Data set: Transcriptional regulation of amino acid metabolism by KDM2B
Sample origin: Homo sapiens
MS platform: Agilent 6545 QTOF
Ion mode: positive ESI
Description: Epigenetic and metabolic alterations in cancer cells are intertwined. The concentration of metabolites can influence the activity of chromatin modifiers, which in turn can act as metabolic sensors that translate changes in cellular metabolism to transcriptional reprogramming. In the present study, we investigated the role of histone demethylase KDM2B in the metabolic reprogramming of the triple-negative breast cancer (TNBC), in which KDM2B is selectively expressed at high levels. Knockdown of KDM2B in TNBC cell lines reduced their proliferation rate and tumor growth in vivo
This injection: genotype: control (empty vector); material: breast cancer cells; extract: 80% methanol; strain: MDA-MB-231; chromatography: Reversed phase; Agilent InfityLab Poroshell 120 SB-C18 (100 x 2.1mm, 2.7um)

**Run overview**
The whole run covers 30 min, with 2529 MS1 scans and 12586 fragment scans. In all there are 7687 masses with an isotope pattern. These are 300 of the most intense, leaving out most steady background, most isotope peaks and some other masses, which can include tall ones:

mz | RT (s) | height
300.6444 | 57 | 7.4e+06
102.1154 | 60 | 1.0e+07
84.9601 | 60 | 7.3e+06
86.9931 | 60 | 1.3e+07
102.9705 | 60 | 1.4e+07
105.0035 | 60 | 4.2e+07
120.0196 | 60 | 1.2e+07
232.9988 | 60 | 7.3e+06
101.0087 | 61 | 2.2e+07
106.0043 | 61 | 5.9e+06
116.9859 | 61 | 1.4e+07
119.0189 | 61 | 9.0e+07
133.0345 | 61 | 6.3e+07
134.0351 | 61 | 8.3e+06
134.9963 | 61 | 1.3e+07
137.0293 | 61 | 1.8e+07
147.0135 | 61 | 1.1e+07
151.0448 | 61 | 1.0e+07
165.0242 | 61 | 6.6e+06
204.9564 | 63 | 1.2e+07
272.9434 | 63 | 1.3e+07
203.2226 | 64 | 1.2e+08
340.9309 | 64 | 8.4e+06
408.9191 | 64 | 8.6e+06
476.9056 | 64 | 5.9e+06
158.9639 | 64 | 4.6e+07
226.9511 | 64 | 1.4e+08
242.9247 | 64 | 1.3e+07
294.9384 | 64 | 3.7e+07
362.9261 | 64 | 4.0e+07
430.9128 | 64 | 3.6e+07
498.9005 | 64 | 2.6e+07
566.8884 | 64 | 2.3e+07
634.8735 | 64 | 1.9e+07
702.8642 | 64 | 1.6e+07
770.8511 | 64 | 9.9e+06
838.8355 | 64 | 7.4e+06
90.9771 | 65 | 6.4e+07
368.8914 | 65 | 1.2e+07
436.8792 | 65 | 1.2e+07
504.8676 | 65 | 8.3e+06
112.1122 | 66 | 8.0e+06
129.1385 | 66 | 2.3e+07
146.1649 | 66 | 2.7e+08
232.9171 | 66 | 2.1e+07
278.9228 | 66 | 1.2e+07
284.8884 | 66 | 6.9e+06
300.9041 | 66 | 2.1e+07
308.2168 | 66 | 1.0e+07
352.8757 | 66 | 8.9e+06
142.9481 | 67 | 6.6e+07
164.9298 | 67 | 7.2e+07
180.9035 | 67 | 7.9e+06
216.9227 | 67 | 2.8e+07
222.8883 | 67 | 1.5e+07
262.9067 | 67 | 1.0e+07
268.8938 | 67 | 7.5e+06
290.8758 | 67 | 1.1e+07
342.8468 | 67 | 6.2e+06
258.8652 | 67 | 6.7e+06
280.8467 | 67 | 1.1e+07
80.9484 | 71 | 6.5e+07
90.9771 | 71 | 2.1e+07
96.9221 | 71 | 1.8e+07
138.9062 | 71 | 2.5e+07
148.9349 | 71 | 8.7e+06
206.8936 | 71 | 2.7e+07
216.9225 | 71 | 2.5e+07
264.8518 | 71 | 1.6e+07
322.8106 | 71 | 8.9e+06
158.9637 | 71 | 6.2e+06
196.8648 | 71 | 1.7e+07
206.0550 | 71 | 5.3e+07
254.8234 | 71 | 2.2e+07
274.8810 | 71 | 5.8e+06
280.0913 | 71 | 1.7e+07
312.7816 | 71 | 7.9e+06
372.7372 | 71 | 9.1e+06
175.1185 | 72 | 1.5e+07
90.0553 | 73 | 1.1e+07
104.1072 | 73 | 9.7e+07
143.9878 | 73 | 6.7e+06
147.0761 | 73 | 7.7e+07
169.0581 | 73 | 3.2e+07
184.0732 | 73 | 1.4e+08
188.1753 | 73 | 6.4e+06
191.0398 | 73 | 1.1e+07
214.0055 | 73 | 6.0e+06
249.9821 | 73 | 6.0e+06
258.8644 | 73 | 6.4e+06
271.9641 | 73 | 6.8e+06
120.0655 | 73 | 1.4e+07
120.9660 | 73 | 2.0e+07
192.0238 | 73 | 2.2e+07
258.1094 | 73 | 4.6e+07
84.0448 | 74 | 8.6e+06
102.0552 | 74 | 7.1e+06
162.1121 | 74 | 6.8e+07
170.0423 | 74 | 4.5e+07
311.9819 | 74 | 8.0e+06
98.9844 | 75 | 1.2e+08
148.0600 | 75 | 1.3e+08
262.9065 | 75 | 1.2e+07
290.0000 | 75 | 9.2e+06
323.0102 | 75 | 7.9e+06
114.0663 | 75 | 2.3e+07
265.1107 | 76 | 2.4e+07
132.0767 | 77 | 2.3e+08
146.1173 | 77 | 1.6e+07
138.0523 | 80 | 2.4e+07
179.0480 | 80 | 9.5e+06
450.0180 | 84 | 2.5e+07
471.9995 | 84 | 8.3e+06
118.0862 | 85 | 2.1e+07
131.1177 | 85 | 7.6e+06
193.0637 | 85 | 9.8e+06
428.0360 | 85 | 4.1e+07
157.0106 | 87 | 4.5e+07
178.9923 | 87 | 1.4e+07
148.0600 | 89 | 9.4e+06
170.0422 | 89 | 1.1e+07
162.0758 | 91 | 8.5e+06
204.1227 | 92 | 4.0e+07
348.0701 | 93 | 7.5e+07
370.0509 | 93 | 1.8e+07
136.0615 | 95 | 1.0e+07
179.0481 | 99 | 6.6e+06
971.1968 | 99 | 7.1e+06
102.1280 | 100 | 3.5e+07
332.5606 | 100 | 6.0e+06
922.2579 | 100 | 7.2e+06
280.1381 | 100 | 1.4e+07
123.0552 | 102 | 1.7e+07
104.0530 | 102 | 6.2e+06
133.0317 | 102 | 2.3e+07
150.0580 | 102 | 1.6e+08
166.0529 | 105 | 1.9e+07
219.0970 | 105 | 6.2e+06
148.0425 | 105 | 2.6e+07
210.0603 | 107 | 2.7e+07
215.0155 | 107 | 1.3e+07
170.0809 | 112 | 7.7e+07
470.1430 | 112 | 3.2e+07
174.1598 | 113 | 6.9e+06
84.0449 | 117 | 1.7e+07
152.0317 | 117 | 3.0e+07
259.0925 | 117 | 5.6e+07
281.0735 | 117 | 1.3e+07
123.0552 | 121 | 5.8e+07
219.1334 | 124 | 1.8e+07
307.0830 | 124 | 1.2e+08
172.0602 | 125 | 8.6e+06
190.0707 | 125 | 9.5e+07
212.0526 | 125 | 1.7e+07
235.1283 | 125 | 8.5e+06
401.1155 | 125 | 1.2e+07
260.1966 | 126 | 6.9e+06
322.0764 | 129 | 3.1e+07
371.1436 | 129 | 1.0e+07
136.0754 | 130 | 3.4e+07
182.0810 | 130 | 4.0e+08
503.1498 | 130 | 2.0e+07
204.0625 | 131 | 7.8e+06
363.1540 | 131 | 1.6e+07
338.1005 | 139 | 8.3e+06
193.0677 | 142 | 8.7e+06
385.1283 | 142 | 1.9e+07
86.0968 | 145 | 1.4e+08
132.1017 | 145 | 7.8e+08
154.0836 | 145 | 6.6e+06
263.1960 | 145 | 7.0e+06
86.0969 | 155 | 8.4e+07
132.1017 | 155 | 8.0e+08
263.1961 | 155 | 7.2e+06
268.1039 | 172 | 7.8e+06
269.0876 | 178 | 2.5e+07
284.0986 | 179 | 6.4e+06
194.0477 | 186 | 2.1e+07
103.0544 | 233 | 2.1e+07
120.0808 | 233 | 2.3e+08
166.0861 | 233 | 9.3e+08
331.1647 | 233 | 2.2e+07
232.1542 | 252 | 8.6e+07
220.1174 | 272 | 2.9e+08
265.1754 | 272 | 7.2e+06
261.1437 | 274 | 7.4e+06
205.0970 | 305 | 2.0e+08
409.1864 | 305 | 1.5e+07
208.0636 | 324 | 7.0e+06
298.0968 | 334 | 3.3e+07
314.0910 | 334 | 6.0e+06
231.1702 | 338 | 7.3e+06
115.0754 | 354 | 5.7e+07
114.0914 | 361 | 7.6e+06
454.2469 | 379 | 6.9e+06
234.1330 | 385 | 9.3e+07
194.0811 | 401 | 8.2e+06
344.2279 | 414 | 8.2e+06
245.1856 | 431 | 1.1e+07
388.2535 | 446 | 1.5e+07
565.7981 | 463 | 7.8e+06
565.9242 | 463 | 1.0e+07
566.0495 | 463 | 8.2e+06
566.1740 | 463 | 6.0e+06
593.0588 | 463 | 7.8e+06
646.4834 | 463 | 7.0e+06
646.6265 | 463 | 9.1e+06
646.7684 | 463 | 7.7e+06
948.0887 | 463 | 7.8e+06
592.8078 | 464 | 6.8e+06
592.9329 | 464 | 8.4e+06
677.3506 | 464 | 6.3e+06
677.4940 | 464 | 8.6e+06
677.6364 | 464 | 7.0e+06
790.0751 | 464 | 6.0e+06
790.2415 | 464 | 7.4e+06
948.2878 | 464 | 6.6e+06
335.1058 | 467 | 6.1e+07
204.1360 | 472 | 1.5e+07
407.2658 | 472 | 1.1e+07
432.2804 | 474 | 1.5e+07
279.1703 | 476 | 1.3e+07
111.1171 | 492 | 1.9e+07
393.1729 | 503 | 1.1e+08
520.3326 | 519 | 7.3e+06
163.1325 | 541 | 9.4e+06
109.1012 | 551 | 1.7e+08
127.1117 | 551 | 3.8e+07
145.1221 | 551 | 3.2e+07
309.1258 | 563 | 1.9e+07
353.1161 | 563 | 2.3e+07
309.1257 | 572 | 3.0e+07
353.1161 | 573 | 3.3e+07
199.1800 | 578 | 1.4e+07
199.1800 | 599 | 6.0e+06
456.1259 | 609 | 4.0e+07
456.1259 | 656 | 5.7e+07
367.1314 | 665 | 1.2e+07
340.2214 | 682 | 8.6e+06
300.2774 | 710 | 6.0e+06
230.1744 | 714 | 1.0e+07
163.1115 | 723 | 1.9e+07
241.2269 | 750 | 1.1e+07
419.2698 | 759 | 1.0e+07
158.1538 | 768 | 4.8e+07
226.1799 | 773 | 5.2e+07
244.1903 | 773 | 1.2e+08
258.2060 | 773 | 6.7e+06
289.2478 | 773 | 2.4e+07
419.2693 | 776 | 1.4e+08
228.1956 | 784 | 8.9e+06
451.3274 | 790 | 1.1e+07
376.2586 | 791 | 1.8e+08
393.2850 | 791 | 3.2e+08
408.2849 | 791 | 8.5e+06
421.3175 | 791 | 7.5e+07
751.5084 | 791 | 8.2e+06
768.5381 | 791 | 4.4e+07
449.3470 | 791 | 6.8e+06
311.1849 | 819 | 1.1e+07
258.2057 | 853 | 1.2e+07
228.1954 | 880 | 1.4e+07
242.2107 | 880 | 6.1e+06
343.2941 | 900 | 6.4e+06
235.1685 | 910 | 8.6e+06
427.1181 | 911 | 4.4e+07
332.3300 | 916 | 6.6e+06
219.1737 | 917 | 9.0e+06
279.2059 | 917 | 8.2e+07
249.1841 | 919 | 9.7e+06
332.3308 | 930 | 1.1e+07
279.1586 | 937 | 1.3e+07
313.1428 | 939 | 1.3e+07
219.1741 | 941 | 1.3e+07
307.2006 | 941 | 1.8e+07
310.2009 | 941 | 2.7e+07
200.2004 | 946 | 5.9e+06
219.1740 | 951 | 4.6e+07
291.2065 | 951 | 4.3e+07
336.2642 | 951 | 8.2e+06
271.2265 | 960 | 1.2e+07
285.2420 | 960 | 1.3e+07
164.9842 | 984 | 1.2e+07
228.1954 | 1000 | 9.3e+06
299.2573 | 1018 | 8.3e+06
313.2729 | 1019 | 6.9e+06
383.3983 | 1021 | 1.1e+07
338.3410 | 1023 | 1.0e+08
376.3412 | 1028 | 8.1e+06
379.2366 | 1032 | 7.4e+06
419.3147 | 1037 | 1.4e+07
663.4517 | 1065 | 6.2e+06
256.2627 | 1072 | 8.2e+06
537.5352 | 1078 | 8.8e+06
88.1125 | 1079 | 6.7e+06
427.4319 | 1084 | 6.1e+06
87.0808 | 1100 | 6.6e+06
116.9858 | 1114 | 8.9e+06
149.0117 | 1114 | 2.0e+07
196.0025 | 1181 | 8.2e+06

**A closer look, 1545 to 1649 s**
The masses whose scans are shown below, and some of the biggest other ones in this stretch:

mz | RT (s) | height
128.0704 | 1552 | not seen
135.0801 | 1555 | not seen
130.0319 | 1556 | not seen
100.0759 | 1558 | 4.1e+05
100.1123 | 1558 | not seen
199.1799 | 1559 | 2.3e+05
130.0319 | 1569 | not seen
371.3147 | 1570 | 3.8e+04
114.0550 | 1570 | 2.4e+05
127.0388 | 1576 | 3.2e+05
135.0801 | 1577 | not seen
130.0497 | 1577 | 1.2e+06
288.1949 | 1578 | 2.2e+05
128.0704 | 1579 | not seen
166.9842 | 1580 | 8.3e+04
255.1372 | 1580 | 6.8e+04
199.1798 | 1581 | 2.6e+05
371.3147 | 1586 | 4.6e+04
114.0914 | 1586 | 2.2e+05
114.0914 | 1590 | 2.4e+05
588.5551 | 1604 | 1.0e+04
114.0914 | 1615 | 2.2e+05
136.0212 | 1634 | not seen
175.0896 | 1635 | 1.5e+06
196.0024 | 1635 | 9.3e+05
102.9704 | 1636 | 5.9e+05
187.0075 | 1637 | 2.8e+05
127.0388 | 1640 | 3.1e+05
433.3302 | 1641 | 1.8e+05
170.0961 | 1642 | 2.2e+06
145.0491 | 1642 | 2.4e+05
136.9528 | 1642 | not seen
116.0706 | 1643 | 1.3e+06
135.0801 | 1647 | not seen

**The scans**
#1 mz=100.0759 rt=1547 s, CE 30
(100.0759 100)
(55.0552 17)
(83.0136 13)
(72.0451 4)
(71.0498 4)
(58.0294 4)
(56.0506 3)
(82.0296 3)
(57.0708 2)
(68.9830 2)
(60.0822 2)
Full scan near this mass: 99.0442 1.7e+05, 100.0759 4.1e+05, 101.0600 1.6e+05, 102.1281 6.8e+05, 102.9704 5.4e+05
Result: Ion formula C5H10NO+; adduct and structure open. Confidence 1.00.
Assigned peaks:
- m/z 55.0552 C4H7+ (CH3NO lost)
- m/z 56.0506 C3H6N+ (C2H4O lost)
- m/z 57.0708 C4H9+ (HNCO lost)
- m/z 58.0294 C2H4NO+ (C3H6 lost)
- m/z 71.0498 C4H7O+ (CH3N lost)
- m/z 72.0451 C3H6NO+ (C2H4 lost)
- m/z 100.0759 C5H10NO+ (precursor)

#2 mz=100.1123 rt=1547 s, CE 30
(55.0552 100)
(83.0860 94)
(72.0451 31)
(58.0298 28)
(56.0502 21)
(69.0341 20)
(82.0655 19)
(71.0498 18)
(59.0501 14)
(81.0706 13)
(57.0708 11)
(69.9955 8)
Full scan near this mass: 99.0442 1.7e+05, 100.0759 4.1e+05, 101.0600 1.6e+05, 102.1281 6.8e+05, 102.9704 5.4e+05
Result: Likely formula C6H13N ([M+H]+, ion C6H14N+). Confidence 0.94.
Assigned peaks:
- m/z 55.0552 C4H7+ (C2H7N lost)
- m/z 56.0502 C3H6N+ (C3H8 lost)
- m/z 57.0708 C4H9+ (C2H5N lost)
- m/z 83.0860 C6H11+ (NH3 lost)
Possible structures for C6H13N [M+H]+ (probability):
- 0.43 Cyclohexylamine, NC1CCCCC1
- 0.57 not listed

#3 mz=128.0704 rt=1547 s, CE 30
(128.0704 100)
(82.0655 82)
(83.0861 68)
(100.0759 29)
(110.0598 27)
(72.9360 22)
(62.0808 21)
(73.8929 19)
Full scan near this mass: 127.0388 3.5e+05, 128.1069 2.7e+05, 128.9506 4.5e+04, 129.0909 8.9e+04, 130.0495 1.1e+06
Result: Ion formula C6H10NO2+; adduct and structure open. Confidence 0.94.
Assigned peaks:
- m/z 82.0655 C5H8N+ (CH2O2 lost)
- m/z 100.0759 C5H10NO+ (CO lost)
- m/z 110.0598 C6H8NO+ (H2O lost)
- m/z 128.0704 C6H10NO2+ (precursor)

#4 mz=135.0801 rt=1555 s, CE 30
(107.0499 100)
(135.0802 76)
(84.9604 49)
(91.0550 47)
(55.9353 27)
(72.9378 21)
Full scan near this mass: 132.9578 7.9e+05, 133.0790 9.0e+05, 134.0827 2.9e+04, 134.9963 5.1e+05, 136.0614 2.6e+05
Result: Ion formula C9H11O+; adduct and structure open. Confidence 1.00.
Assigned peaks:
- m/z 91.0550 C7H7+ (C2H4O lost)
- m/z 107.0499 C7H7O+ (C2H4 lost)
- m/z 135.0802 C9H11O+ (precursor)
Possible structures for C9H10O [M+H]+ (probability):
- 0.13 anol, CC=Cc1ccc(O)cc1
- 0.04 5-INDANOL, Oc1ccc2c(c1)CCC2
- 0.83 not listed

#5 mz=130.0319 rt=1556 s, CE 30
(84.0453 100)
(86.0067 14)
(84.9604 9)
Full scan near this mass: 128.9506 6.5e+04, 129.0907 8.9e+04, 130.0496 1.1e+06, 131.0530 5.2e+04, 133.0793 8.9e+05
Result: Ion formula C5H8NOS+; adduct and structure open. May be an in-source fragment. Confidence 1.00.
Assigned peaks:
- m/z 84.0453 C4H6NO+ (CH2S lost)
- m/z 86.0067 C3H4NS+ (C2H4O lost)

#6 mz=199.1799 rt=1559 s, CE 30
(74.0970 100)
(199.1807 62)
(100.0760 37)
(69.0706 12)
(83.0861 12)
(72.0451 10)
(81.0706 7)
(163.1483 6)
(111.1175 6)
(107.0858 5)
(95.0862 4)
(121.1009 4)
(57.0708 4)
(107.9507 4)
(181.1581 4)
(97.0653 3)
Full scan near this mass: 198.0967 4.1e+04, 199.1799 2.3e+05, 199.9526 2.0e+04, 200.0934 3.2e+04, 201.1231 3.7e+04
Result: Likely formula C11H22N2O ([M+H]+, ion C11H23N2O+). Confidence 0.96. Likely class: Organic carbonic acids and derivatives.
Assigned peaks:
- m/z 57.0708 C4H9+
- m/z 69.0706 C5H9+
- m/z 72.0451 C3H6NO+
- m/z 74.0970 C4H12N+
- m/z 81.0706 C6H9+
- m/z 83.0861 C6H11+
- m/z 95.0862 C7H11+
- m/z 100.0760 C5H10NO+ (C6H13N lost)
- m/z 107.0858 C8H11+
- m/z 111.1175 C8H15+ (C3H8N2O lost)
- m/z 121.1009 C9H13+
- m/z 199.1807 C11H23N2O+ (precursor)
Possible structures for C11H22N2O [M+H]+ (probability):
- 0.26 3-cyclohexyl-1,1-diethylurea, CCN(CC)C(=O)NC1CCCCC1
- 0.74 not listed

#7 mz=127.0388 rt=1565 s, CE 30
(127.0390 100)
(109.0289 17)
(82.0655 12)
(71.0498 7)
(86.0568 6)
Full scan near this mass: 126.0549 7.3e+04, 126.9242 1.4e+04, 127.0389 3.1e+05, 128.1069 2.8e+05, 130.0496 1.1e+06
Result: Ion formula C6H7O3+; adduct and structure open. Confidence 0.98.
Assigned peaks:
- m/z 71.0498 C4H7O+ (C2O2 lost)
- m/z 109.0289 C6H5O2+ (H2O lost)
- m/z 127.0390 C6H7O3+ (precursor)

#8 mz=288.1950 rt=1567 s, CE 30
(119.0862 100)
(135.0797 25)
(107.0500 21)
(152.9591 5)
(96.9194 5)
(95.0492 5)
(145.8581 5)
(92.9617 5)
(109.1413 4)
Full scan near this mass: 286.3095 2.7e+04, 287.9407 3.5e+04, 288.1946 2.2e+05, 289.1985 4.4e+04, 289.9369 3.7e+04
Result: Likely formula C18H22O2 ([M+NH4]+, ion C18H26NO2+). Confidence 0.97. Likely class: Benzene and substituted derivatives.
Assigned peaks:
- m/z 95.0492 C6H7O+
- m/z 107.0500 C7H7O+
- m/z 119.0862 C9H11+
Possible structures for C18H22O2 [M+NH4]+ (probability):
- 0.10 Dicumyl peroxide, CC(C)(OOC(C)(C)c1ccccc1)c1ccccc1
- 0.90 not listed

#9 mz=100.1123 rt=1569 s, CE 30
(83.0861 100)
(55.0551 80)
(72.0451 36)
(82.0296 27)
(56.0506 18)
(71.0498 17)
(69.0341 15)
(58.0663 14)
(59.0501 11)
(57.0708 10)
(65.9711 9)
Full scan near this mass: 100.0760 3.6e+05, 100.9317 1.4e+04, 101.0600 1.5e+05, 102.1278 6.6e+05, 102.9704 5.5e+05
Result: Likely formula C6H13N ([M+H]+, ion C6H14N+). Confidence 0.95.
Assigned peaks:
- m/z 55.0551 C4H7+ (C2H7N lost)
- m/z 56.0506 C3H6N+ (C3H8 lost)
- m/z 57.0708 C4H9+ (C2H5N lost)
- m/z 58.0663 C3H8N+ (C3H6 lost)
- m/z 83.0861 C6H11+ (NH3 lost)
Possible structures for C6H13N [M+H]+ (probability):
- 0.43 Cyclohexylamine, NC1CCCCC1
- 0.57 not listed

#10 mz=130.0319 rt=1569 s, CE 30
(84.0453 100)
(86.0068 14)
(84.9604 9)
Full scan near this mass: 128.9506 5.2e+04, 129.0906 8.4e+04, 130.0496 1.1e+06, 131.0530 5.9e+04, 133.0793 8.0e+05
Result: Ion formula C5H8NOS+; adduct and structure open. May be an in-source fragment. Confidence 1.00.
Assigned peaks:
- m/z 84.0453 C4H6NO+ (CH2S lost)
- m/z 86.0068 C3H4NS+ (C2H4O lost)

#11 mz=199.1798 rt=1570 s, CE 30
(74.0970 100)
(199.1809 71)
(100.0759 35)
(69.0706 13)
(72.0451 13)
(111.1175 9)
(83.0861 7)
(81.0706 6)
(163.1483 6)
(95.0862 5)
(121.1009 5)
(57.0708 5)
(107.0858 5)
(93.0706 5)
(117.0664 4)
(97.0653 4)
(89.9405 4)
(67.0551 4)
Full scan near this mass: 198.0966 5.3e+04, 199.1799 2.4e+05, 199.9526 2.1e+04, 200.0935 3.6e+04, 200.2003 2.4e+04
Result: Likely formula C11H22N2O ([M+H]+, ion C11H23N2O+). Confidence 0.96.
Assigned peaks:
- m/z 57.0708 C4H9+
- m/z 69.0706 C5H9+
- m/z 72.0451 C3H6NO+
- m/z 74.0970 C4H12N+
- m/z 81.0706 C6H9+
- m/z 83.0861 C6H11+
- m/z 93.0706 C7H9+
- m/z 95.0862 C7H11+
- m/z 100.0759 C5H10NO+ (C6H13N lost)
- m/z 107.0858 C8H11+
- m/z 111.1175 C8H15+ (C3H8N2O lost)
- m/z 121.1009 C9H13+
- m/z 199.1809 C11H23N2O+ (precursor)
Possible structures for C11H22N2O [M+H]+ (probability):
- 0.26 3-cyclohexyl-1,1-diethylurea, CCN(CC)C(=O)NC1CCCCC1
- 0.74 not listed

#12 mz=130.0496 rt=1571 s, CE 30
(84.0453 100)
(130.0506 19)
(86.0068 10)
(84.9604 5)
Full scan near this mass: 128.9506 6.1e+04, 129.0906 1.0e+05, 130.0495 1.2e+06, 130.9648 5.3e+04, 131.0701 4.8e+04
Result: Ion formula C5H8NO3+; adduct and structure open. Confidence 0.99. Likely class: Carboxylic acids and derivatives.
Assigned peaks:
- m/z 84.0453 C4H6NO+ (CH2O2 lost)
- m/z 130.0506 C5H8NO3+ (precursor)

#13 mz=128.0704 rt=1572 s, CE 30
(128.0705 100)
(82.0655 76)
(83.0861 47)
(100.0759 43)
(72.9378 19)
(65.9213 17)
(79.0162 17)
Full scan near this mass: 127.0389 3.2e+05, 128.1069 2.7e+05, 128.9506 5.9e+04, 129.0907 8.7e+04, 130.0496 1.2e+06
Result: Ion formula C6H10NO2+; adduct and structure open. Confidence 0.97.
Assigned peaks:
- m/z 82.0655 C5H8N+ (CH2O2 lost)
- m/z 100.0759 C5H10NO+ (CO lost)
- m/z 128.0705 C6H10NO2+ (precursor)
Possible structures for C6H9NO2 [M+H]+ (probability):
- 0.14 3-hydroxy-4-methyl-3,4-dihydro-2H-pyrrole-5-carbaldehyde, CC1C(C=O)=NCC1O
- 0.07 3,5-dimethyl-2,3-dihydro-1,4-oxazin-6-one, CC1=NC(C)COC1=O
- 0.79 not listed

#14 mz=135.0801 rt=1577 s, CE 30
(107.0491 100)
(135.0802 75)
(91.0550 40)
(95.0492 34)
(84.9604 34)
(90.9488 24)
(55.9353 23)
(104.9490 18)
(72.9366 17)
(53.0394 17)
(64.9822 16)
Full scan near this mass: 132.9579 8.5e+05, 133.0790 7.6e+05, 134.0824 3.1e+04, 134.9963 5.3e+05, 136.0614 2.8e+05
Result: Ion formula C9H11O+; adduct and structure open. Confidence 1.00.
Assigned peaks:
- m/z 53.0394 C4H5+ (C5H6O lost)
- m/z 91.0550 C7H7+ (C2H4O lost)
- m/z 95.0492 C6H7O+ (C3H4 lost)
- m/z 107.0491 C7H7O+ (C2H4 lost)
- m/z 135.0802 C9H11O+ (precursor)

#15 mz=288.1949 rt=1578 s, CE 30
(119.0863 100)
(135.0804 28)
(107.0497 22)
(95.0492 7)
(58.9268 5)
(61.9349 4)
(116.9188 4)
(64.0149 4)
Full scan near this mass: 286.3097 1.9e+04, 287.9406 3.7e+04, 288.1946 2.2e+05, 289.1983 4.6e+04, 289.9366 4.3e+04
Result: Ion formula C18H26NO2+; adduct and structure open. Confidence 1.00. Likely class: Benzene and substituted derivatives.
Assigned peaks:
- m/z 95.0492 C6H7O+
- m/z 107.0497 C7H7O+
- m/z 119.0863 C9H11+
- m/z 135.0804 C9H11O+

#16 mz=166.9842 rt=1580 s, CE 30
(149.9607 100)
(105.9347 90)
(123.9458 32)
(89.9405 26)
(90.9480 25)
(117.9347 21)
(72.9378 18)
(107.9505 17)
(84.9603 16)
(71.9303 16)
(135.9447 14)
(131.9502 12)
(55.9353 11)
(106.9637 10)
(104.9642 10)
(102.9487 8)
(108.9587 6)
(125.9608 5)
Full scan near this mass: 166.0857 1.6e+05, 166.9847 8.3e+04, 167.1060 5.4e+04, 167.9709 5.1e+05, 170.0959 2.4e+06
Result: Likely inorganic or metal-containing ion. Confidence 0.80.

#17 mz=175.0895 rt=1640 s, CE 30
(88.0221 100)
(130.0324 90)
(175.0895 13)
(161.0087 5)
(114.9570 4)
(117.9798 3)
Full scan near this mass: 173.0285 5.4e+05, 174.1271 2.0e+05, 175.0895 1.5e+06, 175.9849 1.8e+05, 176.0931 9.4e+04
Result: Likely formula C7H14N2OS ([M+H]+, ion C7H15N2OS+). Confidence 0.89.
Assigned peaks:
- m/z 88.0221 C3H6NS+ (C4H9NO lost)
- m/z 130.0324 C5H8NOS+ (C2H7N lost)
- m/z 175.0895 C7H15N2OS+ (precursor)
Possible structures for C7H14N2OS [M+H]+ (probability):
- 0.36 N,N-dimethylmorpholine-4-carbothioamide, CN(C)C(=S)N1CCOCC1
- 0.64 not listed

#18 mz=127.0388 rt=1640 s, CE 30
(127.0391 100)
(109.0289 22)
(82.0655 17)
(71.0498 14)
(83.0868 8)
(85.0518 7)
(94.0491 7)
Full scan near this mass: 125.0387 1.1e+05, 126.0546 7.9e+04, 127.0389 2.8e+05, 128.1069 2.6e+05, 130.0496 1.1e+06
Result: Best ion formula, uncertain: C6H7O3+.

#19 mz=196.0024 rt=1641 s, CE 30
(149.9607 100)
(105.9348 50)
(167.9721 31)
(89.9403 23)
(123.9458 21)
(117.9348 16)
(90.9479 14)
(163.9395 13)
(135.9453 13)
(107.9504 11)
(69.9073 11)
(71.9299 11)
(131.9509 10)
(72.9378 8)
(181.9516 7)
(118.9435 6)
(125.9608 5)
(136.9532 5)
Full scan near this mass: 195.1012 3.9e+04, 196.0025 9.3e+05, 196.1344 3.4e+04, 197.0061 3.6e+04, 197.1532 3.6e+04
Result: Likely inorganic or metal-containing ion. Confidence 0.80.

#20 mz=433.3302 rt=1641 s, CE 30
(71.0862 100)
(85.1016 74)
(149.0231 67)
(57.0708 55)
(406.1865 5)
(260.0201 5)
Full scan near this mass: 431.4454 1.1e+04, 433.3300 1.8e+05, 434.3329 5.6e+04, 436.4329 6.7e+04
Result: Likely formula C27H44O4 ([M+H]+, ion C27H45O4+). Confidence 0.92. Likely class: Benzene and substituted derivatives.
Assigned peaks:
- m/z 57.0708 C4H9+
- m/z 71.0862 C5H11+
- m/z 85.1016 C6H13+
- m/z 149.0231 C8H5O3+
Possible structures for C27H44O4 [M+H]+ (probability):
- 0.14 CC(C)CCCCCCCOC(=O)c1ccccc1C(=O)OCCCCCCC(C)C
- 0.09 2-O-decyl 1-O-nonyl benzene-1,2-dicarboxylate, CCCCCCCCCCOC(=O)c1ccccc1C(=O)OCCCCCCCCC
- 0.77 not listed

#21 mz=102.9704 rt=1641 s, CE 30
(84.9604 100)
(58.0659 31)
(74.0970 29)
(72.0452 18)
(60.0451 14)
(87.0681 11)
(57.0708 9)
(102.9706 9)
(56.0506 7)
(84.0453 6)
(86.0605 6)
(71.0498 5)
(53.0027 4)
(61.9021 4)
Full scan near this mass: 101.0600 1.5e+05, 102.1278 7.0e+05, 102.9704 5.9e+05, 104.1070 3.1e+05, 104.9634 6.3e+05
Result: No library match. No confident formula. Precursor loses H2O to 84.9604.

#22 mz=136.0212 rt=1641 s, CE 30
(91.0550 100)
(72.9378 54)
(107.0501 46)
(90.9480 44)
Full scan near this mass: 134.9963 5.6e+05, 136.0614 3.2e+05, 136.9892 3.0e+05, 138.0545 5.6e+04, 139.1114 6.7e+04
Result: Best ion formula, uncertain: C7H6NS+. This scan alone may not settle the call.

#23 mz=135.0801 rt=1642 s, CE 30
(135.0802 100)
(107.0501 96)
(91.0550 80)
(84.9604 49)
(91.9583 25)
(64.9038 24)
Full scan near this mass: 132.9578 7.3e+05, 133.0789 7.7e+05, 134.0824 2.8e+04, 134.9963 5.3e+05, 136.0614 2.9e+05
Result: Likely formula C9H10O ([M+H]+, ion C9H11O+). Confidence 0.86.
Assigned peaks:
- m/z 91.0550 C7H7+ (C2H4O lost)
- m/z 107.0501 C7H7O+ (C2H4 lost)
- m/z 135.0802 C9H11O+ (precursor)
Possible structures for C9H10O [M+H]+ (probability):
- 0.34 Chavicol, C=CCc1ccc(O)cc1
- 0.10 1-ethoxy-4-methylcyclohexa-1,2,3,5-tetraene, CCOC1=C=C=C(C)C=C1
- 0.08 anol, CC=Cc1ccc(O)cc1
- 0.05 3-ethoxybicyclo[4.1.0]hepta-1(6),2,4-triene, CCOc1ccc2c(c1)C2
- 0.43 not listed

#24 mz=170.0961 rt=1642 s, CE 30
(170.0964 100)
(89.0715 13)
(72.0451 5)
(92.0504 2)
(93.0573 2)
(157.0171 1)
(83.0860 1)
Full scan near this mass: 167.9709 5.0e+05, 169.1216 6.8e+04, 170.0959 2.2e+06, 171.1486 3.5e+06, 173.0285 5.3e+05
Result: Ion formula C12H12N+; adduct and structure open.

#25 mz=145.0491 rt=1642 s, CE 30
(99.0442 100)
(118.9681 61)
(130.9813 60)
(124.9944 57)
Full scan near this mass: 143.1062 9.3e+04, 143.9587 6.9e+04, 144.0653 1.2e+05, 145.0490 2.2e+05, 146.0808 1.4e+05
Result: Ion formula C6H9O4+; adduct and structure open. Some main peaks are unassigned, so the spectrum may be mixed.

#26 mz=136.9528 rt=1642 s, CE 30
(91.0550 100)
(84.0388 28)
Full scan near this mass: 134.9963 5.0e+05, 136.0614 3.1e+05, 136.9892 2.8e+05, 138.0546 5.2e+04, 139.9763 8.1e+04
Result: Probably not a sample metabolite as such: iron adduct ion, FeCH5O4+. This scan alone may not settle the call. Confidence 0.93.

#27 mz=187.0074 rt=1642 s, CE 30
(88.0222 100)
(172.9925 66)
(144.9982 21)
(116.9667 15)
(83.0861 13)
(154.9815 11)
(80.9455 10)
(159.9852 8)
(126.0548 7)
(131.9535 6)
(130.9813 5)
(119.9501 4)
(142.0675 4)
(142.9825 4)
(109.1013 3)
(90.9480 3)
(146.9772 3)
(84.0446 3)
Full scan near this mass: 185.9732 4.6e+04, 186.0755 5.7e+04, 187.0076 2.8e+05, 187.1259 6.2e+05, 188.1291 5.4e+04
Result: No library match. No confident formula. The spectrum may be mixed.

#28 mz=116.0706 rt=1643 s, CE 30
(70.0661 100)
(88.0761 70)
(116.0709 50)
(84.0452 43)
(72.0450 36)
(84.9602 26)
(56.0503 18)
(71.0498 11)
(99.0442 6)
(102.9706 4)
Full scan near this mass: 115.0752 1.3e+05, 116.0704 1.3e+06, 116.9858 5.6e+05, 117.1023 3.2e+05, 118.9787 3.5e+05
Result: Likely formula C5H9NO2 ([M+H]+, ion C5H10NO2+). Confidence 0.77.
Assigned peaks:
- m/z 56.0503 C3H6N+ (C2H4O2 lost)
- m/z 70.0661 C4H8N+ (CH2O2 lost)
- m/z 71.0498 C4H7O+ (CH3NO lost)
- m/z 72.0450 C3H6NO+ (C2H4O lost)
- m/z 84.0452 C4H6NO+ (CH4O lost)
- m/z 88.0761 C4H10NO+ (CO lost)
- m/z 99.0442 C5H7O2+ (NH3 lost)
- m/z 116.0709 C5H10NO2+ (precursor)

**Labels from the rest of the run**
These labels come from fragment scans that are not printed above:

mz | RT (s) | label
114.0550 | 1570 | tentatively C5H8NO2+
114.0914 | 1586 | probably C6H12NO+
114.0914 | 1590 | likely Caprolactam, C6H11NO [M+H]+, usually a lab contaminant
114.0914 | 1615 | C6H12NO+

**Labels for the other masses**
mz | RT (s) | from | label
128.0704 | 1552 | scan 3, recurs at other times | C6H10NO2+ (not in the survey scan, so doubtful) (perhaps background, or a peak's tail)
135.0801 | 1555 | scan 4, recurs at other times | C9H11O+ (not in the survey scan, so doubtful) (perhaps background, or a peak's tail)
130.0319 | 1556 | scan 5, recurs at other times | C5H8NOS+ (not in the survey scan, so doubtful) (perhaps background, or a peak's tail)
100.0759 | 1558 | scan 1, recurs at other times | C5H10NO+ (perhaps background, or a peak's tail)
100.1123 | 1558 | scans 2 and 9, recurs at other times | probably C6H13N [M+H]+ (not in the survey scan, so doubtful) (perhaps background, or a peak's tail)
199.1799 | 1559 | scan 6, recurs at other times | probably C11H22N2O [M+H]+ (perhaps background, or a peak's tail)
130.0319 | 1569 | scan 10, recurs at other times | C5H8NOS+ (not in the survey scan, so doubtful) (perhaps background, or a peak's tail)
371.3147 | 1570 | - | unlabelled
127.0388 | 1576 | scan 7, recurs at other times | C6H7O3+ (perhaps background, or a peak's tail)
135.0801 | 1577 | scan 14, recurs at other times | C9H11O+ (not in the survey scan, so doubtful) (perhaps background, or a peak's tail)
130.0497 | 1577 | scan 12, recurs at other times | C5H8NO3+ (perhaps background, or a peak's tail)
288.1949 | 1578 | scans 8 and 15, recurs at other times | probably C18H22O2 [M+NH4]+ (perhaps background, or a peak's tail)
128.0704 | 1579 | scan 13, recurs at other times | C6H10NO2+ (not in the survey scan, so doubtful) (perhaps background, or a peak's tail)
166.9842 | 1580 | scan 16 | probably an inorganic or metal-containing ion
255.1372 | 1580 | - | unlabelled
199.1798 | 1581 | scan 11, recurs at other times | probably C11H22N2O [M+H]+ (perhaps background, or a peak's tail)
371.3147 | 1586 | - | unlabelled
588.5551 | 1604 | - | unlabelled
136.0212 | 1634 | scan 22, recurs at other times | tentatively C7H6NS+ (not in the survey scan, so doubtful) (perhaps background, or a peak's tail)
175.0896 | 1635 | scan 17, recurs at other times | probably C7H14N2OS [M+H]+ (perhaps background, or a peak's tail)
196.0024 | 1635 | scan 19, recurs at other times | probably an inorganic or metal-containing ion (perhaps background, or a peak's tail)
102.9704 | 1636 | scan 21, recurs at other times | unlabelled (perhaps background, or a peak's tail)
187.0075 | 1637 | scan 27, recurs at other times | unlabelled (perhaps background, or a peak's tail)
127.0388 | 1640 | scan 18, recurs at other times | tentatively C6H7O3+ (perhaps background, or a peak's tail)
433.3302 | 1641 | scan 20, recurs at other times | probably C27H44O4 [M+H]+ (perhaps background, or a peak's tail)
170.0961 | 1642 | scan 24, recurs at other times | probably C12H12N+ (perhaps background, or a peak's tail)
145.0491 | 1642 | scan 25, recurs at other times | probably C6H9O4+ (the spectrum may be mixed) (perhaps background, or a peak's tail)
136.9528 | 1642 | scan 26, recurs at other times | probably an iron adduct ion (not in the survey scan, so doubtful) (perhaps background, or a peak's tail)
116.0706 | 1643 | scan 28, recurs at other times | probably C5H9NO2 [M+H]+ (perhaps background, or a peak's tail)
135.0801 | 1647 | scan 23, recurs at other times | probably C9H10O [M+H]+ (not in the survey scan, so doubtful) (perhaps background, or a peak's tail)